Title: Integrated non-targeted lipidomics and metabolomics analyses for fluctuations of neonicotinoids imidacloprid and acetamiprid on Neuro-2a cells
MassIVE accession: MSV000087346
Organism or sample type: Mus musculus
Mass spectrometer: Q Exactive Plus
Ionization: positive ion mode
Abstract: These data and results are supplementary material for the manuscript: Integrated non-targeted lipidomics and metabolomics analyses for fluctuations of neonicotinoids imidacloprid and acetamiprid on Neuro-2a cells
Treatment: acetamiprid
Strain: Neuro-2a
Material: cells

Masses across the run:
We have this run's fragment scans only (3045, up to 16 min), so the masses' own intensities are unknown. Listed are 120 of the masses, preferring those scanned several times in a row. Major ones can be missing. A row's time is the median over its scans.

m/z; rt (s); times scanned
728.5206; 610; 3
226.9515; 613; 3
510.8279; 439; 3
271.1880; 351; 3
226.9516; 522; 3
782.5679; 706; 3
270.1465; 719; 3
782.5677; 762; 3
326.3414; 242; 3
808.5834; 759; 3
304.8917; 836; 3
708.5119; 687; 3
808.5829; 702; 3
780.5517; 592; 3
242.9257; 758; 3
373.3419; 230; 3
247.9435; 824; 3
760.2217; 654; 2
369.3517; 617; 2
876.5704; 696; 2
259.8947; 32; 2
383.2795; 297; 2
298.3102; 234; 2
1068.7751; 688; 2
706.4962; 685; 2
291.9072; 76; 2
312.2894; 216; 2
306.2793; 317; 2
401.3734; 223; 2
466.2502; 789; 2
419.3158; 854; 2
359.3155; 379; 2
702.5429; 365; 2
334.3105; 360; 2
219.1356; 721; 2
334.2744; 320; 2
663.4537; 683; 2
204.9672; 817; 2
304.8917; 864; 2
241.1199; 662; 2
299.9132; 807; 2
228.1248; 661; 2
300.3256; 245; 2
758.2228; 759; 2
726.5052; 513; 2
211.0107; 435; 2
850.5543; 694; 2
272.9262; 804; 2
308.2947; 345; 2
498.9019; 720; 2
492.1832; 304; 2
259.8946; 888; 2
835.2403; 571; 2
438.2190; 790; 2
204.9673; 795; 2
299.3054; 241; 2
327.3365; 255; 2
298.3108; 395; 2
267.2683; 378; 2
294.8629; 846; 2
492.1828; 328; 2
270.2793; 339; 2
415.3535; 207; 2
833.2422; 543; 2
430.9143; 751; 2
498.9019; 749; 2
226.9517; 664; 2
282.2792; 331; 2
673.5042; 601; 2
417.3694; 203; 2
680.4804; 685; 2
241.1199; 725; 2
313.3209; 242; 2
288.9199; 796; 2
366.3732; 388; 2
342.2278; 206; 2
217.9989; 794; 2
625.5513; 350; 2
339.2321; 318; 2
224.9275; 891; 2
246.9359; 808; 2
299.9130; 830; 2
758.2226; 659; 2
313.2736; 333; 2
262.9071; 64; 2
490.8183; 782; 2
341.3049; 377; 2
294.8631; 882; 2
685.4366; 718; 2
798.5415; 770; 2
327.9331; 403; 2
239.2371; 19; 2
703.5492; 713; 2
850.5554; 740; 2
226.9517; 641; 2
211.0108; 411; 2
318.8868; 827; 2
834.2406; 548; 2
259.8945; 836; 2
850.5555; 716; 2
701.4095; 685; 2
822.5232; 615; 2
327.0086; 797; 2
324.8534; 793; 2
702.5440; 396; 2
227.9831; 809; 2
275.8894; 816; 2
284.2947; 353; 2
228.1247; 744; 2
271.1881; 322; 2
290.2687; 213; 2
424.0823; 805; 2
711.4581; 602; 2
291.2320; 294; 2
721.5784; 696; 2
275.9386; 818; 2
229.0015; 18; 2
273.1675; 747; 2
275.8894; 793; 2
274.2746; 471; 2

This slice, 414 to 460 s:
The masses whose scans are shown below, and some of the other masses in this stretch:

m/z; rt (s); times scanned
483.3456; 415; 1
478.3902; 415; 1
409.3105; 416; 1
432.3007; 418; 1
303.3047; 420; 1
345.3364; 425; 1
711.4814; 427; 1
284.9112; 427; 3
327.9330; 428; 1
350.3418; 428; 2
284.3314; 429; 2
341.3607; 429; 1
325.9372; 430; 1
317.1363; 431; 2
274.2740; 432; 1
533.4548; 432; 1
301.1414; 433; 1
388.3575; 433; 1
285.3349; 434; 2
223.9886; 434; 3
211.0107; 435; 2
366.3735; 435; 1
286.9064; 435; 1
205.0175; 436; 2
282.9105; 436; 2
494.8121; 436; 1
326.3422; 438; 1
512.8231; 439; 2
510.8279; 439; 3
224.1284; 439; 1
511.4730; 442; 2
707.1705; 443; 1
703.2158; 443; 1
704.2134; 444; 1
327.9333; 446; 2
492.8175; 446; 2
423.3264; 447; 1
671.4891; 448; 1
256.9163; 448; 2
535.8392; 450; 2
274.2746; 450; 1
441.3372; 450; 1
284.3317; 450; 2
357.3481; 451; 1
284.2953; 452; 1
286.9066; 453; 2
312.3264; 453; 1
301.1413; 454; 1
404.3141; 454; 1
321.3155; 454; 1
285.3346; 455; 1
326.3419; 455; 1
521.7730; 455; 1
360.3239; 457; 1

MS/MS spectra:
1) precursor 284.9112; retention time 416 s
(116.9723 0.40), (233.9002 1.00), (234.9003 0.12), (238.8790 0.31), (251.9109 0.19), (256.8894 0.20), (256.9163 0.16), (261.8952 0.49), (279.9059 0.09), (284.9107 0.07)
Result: Likely inorganic or metal-containing ion.

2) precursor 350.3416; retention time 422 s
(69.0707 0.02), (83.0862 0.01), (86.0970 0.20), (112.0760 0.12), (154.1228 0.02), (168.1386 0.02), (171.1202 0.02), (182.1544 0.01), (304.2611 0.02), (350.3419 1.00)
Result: Likely the lipid FA 18:1 amide of piperidine (C23H43NO, [M+H]+).
Assigned peaks: 69.0707 C5H9+; 83.0862 C6H11+; 86.0970 C5H12N+; 112.0760 C6H10NO+; 154.1228 C9H16NO+; 168.1386 C10H18NO+; 182.1544 C11H20NO+; 350.3419 precursor

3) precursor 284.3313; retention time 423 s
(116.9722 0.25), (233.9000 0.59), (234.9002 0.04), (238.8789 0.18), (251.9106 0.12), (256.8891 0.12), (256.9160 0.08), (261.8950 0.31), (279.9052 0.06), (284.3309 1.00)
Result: Likely inorganic or metal-containing ion.

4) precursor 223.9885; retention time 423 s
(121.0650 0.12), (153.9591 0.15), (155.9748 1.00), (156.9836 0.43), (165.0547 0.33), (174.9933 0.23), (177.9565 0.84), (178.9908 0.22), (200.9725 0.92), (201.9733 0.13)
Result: Likely inorganic or metal-containing ion.

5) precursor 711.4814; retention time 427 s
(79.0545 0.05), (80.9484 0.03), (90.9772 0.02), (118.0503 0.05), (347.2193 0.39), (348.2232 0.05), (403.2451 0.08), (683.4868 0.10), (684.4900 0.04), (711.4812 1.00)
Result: Ion formula probably C41H68NaO8+.
Assigned peaks: 79.0545 C6H7+; 347.2193 C19H32NaO4+; 683.4868 C40H68NaO7+ loss of CO; 711.4812 precursor

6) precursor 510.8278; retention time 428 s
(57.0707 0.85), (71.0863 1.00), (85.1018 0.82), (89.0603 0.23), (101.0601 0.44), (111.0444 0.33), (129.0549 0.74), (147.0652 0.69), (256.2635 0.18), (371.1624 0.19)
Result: Low-mass fragments fit 129.0549 C6H9O3+, 111.0444 C6H7O2+, 101.0601 C5H9O2+, 89.0603 C4H9O2+, 85.1018 C6H13+, 71.0863 C5H11+. No confident formula. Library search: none.

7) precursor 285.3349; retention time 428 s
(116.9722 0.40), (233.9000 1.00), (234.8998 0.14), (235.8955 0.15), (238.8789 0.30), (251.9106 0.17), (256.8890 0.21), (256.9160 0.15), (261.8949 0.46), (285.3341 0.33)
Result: Likely inorganic or metal-containing ion.

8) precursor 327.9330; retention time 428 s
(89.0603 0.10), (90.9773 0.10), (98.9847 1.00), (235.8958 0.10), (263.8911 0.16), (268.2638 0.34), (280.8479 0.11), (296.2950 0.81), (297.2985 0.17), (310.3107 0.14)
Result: Low-mass fragments fit 89.0603 C4H9O2+. No confident formula. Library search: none.

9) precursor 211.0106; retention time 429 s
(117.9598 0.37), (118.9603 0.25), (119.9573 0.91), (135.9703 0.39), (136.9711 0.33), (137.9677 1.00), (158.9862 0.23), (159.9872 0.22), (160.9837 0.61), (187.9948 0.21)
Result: Likely inorganic or metal-containing ion.

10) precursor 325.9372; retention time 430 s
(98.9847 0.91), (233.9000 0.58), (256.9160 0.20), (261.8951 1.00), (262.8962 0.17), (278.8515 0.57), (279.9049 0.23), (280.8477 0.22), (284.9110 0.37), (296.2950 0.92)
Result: Likely inorganic or metal-containing ion.

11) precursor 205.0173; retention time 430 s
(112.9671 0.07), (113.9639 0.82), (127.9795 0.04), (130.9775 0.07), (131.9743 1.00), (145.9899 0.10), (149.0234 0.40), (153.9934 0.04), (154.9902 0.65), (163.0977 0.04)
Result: Probably not a sample metabolite as such: iron adduct ion, FeC7H9N4+.

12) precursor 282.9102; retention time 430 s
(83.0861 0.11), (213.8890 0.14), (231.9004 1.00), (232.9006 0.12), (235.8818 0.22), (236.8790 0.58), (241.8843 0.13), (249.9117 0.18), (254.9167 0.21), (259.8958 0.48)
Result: Likely inorganic or metal-containing ion.

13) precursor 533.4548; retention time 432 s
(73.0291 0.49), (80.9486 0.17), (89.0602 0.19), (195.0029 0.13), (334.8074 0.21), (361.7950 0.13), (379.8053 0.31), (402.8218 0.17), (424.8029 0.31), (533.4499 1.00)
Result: Low-mass fragments fit 89.0602 C4H9O2+, 73.0291 C3H5O2+. No confident formula. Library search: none.

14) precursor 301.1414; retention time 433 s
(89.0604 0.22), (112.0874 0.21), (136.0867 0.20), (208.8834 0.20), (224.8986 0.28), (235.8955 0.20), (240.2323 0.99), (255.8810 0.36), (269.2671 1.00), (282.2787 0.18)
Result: Ion formula probably C16H22NaO4+. Possibly formed in the source.

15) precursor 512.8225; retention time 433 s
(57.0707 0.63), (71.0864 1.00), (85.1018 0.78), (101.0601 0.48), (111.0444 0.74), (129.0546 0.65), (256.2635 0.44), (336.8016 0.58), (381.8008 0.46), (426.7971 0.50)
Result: Low-mass fragments fit 111.0444 C6H7O2+, 101.0601 C5H9O2+, 85.1018 C6H13+, 71.0864 C5H11+, 57.0707 C4H9+. No confident formula. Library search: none.

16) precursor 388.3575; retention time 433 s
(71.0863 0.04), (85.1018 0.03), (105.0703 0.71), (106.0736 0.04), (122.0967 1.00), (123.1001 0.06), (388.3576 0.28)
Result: Tentatively N-(2-phenylethyl)octadecanamide, CCCCCCCCCCCCCCCCCC(=O)NCCc1ccccc1 or a related isomer (C26H45NO, [M+H]+). The candidate was generated in silico.
Assigned peaks: 105.0703 C8H9+; 122.0967 C8H12N+; 388.3576 precursor

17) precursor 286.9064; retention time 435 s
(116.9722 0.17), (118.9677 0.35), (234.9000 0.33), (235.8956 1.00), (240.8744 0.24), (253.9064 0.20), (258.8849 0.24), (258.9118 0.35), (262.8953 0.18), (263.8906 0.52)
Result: Likely inorganic or metal-containing ion.

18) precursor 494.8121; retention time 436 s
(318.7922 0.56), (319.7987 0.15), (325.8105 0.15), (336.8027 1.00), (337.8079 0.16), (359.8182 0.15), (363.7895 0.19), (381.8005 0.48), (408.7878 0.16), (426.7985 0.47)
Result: Likely inorganic or metal-containing ion.

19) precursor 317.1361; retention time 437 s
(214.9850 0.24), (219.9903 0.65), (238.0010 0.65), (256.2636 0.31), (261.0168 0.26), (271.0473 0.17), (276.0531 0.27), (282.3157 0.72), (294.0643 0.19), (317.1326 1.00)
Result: No confident formula. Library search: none.

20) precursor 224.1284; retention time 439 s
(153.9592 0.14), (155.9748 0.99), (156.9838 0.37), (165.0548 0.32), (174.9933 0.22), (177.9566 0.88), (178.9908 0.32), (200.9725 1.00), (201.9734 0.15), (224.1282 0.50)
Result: Ion formula probably C12H18NO3+. This scan alone may not settle the call. Much of the strong signal is not assigned to this ion.

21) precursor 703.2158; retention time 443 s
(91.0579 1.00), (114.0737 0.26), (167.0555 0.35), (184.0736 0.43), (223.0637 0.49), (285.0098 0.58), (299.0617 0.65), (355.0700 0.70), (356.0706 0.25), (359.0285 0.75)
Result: Likely siloxane background ion.

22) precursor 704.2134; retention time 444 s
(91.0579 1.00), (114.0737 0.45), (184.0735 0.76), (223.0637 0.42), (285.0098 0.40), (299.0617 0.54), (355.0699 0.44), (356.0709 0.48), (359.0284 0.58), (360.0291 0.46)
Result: Likely siloxane background ion.

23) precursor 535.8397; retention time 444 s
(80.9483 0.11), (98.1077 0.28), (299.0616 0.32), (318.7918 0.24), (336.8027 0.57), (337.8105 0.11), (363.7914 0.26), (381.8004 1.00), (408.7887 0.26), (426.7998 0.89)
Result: Likely inorganic or metal-containing ion.

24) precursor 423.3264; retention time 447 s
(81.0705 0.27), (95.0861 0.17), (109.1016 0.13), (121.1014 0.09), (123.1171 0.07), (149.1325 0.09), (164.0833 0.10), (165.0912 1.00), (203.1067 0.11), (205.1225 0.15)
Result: Ion formula C29H43O2+; adduct and structure open.
Assigned peaks: 81.0705 C6H9+; 95.0861 C7H11+; 109.1016 C8H13+; 121.1014 C9H13+; 123.1171 C9H15+; 149.1325 C11H17+; 165.0912 C10H13O2+; 203.1067 C13H15O2+; 205.1225 C13H17O2+

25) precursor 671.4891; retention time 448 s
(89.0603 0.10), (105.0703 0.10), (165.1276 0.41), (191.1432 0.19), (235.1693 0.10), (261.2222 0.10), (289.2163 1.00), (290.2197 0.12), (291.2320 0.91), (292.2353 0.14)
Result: Likely formula C41H66O7 ([M+H]+, ion C41H67O7+).
Assigned peaks: 105.0703 C8H9+; 165.1276 C11H17O+; 191.1432 C13H19O+; 235.1693 C15H23O2+; 261.2222 C18H29O+; 289.2163 C19H29O2+; 291.2320 C19H31O2+

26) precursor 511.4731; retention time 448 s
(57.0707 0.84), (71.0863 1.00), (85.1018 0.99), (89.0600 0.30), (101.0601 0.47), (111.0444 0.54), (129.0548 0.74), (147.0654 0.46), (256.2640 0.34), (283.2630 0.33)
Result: Ion formula C32H63O4+; adduct and structure open. Likely class: Fatty Acyls. This scan alone may not settle the call.
Assigned peaks: 57.0707 C4H9+; 71.0863 C5H11+; 85.1018 C6H13+; 101.0601 C5H9O2+; 111.0444 C6H7O2+; 129.0548 C6H9O3+; 147.0654 C6H11O4+; 283.2630 C18H35O2+

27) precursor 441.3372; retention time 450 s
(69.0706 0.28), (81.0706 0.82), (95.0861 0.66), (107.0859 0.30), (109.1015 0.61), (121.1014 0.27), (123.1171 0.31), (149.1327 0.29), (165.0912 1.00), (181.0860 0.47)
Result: Likely formula C29H44O3 ([M+H]+, ion C29H45O3+).
Possible structures for C29H44O3 [M+H]+ (probability): Vatiquinone, CC(C)=CCCC(C)=CCCC(C)=CCCC(C)(O)CCC1=C(C)C(=O)C(C)=C(C)C1=O (0.41); 13'-hydroxy-alpha-tocotrienol, CC(=CCCC(C)=CCCC(C)=CCCC1(C)CCc2c(C)c(O)c(C)c(C)c2O1)CO (0.13); CC(C)=CCCC(C)=CCCC(C)=CCCC1(C)CCc2c(CO)c(O)c(C)c(C)c2O1 (0.06); other (0.40)
Assigned peaks: 69.0706 C5H9+; 81.0706 C6H9+; 95.0861 C7H11+; 107.0859 C8H11+; 109.1015 C8H13+; 121.1014 C9H13+; 123.1171 C9H15+; 149.1327 C11H17+; 165.0912 C10H13O2+; 181.0860 C10H13O3+

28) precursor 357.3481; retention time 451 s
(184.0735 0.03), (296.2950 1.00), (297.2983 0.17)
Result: Ion formula probably C21H45N2O2+.
Possible structures for C21H44N2O2 [M+H]+ (probability): 3-(hexadecanoylamino)-N,N-dimethylpropan-1-amine oxide, CCCCCCCCCCCCCCCC(=O)NCCC[N+](C)(C)[O-] (0.43); other (0.57)
Assigned peaks: 296.2950 C19H38NO+ loss of C2H7NO

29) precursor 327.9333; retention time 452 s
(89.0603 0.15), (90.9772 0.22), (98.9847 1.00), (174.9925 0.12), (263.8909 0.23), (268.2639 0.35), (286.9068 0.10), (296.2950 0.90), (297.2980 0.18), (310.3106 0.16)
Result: Low-mass fragments fit 89.0603 C4H9O2+. No confident formula. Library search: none.

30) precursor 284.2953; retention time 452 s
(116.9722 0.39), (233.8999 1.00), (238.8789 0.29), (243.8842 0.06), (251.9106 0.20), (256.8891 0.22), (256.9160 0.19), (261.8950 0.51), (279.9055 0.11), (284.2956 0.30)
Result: Likely inorganic or metal-containing ion.

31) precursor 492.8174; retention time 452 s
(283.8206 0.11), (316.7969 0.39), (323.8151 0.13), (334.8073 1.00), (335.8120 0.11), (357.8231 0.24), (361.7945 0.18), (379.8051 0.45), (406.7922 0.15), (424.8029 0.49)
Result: Likely inorganic or metal-containing ion.

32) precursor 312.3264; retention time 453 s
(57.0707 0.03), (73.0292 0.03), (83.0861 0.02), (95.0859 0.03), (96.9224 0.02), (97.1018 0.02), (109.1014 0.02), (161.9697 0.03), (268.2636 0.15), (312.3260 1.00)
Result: Ion formula probably C20H42NO+.
Assigned peaks: 57.0707 C4H9+; 83.0861 C6H11+; 95.0859 C7H11+; 97.1018 C7H13+; 109.1014 C8H13+; 268.2636 C17H34NO+ loss of C3H8; 312.3260 precursor

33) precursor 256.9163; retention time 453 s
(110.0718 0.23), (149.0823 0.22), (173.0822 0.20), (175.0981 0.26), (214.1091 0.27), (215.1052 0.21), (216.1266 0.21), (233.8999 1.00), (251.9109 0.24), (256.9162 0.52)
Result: No confident formula. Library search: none.

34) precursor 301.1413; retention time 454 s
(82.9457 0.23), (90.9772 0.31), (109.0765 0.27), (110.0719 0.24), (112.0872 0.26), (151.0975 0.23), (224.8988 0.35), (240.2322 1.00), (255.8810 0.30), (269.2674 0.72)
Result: Low-mass fragments fit 112.0872 C5H10N3+, 110.0719 C5H8N3+, 109.0765 C6H9N2+. No confident formula. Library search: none.

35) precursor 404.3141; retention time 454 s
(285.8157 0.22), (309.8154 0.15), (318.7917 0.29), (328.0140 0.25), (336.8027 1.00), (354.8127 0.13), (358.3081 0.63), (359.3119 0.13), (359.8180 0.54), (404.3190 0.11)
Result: Ion formula probably C23H43NNaO3+. Another ion of the same compound would help confirm this. Much of the strong signal is not assigned to this ion.

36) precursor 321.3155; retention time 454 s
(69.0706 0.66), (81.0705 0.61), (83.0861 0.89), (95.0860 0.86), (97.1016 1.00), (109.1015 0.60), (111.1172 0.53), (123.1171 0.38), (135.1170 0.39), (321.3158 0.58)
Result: Likely formula C22H42O2 ([M+H-H2O]+, ion C22H41O+). Likely class: Fatty Acyls.
Assigned peaks: 69.0706 C5H9+; 81.0705 C6H9+; 83.0861 C6H11+; 95.0860 C7H11+; 97.1016 C7H13+; 109.1015 C8H13+; 111.1172 C8H15+; 123.1171 C9H15+; 135.1170 C10H15+; 321.3158 precursor

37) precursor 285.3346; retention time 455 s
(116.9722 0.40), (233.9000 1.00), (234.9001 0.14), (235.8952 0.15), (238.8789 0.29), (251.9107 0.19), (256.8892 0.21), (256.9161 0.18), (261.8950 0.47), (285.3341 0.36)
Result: Likely inorganic or metal-containing ion.

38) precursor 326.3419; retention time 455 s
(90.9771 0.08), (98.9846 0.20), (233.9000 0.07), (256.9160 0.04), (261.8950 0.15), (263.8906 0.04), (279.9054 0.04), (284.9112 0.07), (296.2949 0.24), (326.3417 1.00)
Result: No confident formula. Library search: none.

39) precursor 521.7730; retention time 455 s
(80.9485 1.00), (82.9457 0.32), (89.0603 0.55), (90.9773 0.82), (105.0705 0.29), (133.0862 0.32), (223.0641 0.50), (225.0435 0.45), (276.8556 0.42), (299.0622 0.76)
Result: Low-mass fragments fit 133.0862 C6H13O3+, 105.0705 C8H9+, 89.0603 C4H9O2+. No confident formula. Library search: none.

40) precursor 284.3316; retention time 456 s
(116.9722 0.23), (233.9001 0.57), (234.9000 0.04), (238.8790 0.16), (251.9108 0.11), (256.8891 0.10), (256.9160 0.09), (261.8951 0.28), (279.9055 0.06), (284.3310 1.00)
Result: Likely inorganic or metal-containing ion.

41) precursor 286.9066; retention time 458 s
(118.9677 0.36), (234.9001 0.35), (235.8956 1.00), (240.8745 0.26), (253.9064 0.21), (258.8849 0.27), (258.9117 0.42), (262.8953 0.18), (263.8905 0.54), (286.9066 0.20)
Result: Likely inorganic or metal-containing ion.

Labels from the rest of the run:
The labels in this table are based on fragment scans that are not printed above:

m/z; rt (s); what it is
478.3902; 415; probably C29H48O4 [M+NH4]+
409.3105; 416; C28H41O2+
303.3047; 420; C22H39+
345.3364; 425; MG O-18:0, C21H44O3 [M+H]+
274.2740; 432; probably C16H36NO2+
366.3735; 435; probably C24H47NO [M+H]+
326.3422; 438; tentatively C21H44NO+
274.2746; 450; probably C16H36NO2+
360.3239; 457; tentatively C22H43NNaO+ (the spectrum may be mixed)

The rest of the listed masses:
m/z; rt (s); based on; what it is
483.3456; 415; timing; probably [M+Na]+ of the molecule that gives 478.3902 (C29H48O4)
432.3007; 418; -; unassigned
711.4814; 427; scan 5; tentatively C41H68NaO8+
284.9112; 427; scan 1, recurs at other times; probably an inorganic or metal-containing ion (perhaps background, or a peak's tail)
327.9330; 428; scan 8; unassigned
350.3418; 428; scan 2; likely FA 18:1 amide of piperidine, C23H43NO [M+H]+
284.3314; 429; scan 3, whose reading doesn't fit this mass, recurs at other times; unassigned (perhaps background, or a peak's tail)
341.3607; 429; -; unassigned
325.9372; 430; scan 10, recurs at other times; probably an inorganic or metal-containing ion (perhaps background, or a peak's tail)
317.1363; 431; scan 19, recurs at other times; unassigned (perhaps background, or a peak's tail)
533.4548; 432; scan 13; unassigned
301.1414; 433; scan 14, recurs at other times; tentatively C16H22NaO4+ (perhaps background, or a peak's tail)
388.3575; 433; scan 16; tentatively N-(2-phenylethyl)octadecanamide or an isomer, C26H45NO [M+H]+
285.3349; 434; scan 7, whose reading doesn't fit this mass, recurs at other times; unassigned (perhaps background, or a peak's tail)
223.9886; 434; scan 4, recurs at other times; probably an inorganic or metal-containing ion (perhaps background, or a peak's tail)
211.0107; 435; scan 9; probably an inorganic or metal-containing ion
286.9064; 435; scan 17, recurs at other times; probably an inorganic or metal-containing ion (perhaps background, or a peak's tail)
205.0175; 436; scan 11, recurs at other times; probably an iron adduct ion (perhaps background, or a peak's tail)
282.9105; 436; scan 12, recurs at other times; probably an inorganic or metal-containing ion (perhaps background, or a peak's tail)
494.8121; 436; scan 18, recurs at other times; probably an inorganic or metal-containing ion (perhaps background, or a peak's tail)
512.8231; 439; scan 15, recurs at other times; unassigned (perhaps background, or a peak's tail)
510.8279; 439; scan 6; unassigned
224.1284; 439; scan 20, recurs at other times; tentatively C12H18NO3+ (the spectrum may be mixed) (perhaps background, or a peak's tail)
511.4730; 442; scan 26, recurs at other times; probably C32H63O4+ (perhaps background, or a peak's tail)
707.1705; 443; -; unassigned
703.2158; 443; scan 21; probably a siloxane background ion
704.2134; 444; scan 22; probably a siloxane background ion
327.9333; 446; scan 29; unassigned
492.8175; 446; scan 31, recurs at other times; probably an inorganic or metal-containing ion (perhaps background, or a peak's tail)
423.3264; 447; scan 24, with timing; probably [M+H-H2O]+ of the molecule that gives 441.3372 (C29H44O3)
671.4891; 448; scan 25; probably C41H66O7 [M+H]+
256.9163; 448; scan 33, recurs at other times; unassigned (perhaps background, or a peak's tail)
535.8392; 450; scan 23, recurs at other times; probably an inorganic or metal-containing ion (perhaps background, or a peak's tail)
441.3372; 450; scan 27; probably C29H44O3 [M+H]+
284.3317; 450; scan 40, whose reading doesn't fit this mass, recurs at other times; unassigned (perhaps background, or a peak's tail)
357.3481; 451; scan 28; tentatively C21H45N2O2+
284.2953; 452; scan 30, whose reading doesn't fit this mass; unassigned
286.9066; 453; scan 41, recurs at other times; probably an inorganic or metal-containing ion (perhaps background, or a peak's tail)
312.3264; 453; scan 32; tentatively C20H42NO+
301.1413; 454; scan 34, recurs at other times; unassigned (perhaps background, or a peak's tail)
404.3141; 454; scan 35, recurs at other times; tentatively C23H43NNaO3+ (the spectrum may be mixed) (perhaps background, or a peak's tail)
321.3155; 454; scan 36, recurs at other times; probably C22H42O2 [M+H-H2O]+ (perhaps background, or a peak's tail)
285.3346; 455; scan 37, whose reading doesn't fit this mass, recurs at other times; unassigned (perhaps background, or a peak's tail)
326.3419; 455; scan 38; unassigned
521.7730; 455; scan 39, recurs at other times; unassigned (perhaps background, or a peak's tail)

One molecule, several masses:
- At 415 s, 2 masses probably come from one molecule, C29H48O4: 478.3902 [M+NH4]+ and 483.3456 [M+Na]+.
- At 450 s, 2 masses probably come from one molecule, C29H44O3: 441.3372 [M+H]+ and 423.3264 [M+H-H2O]+.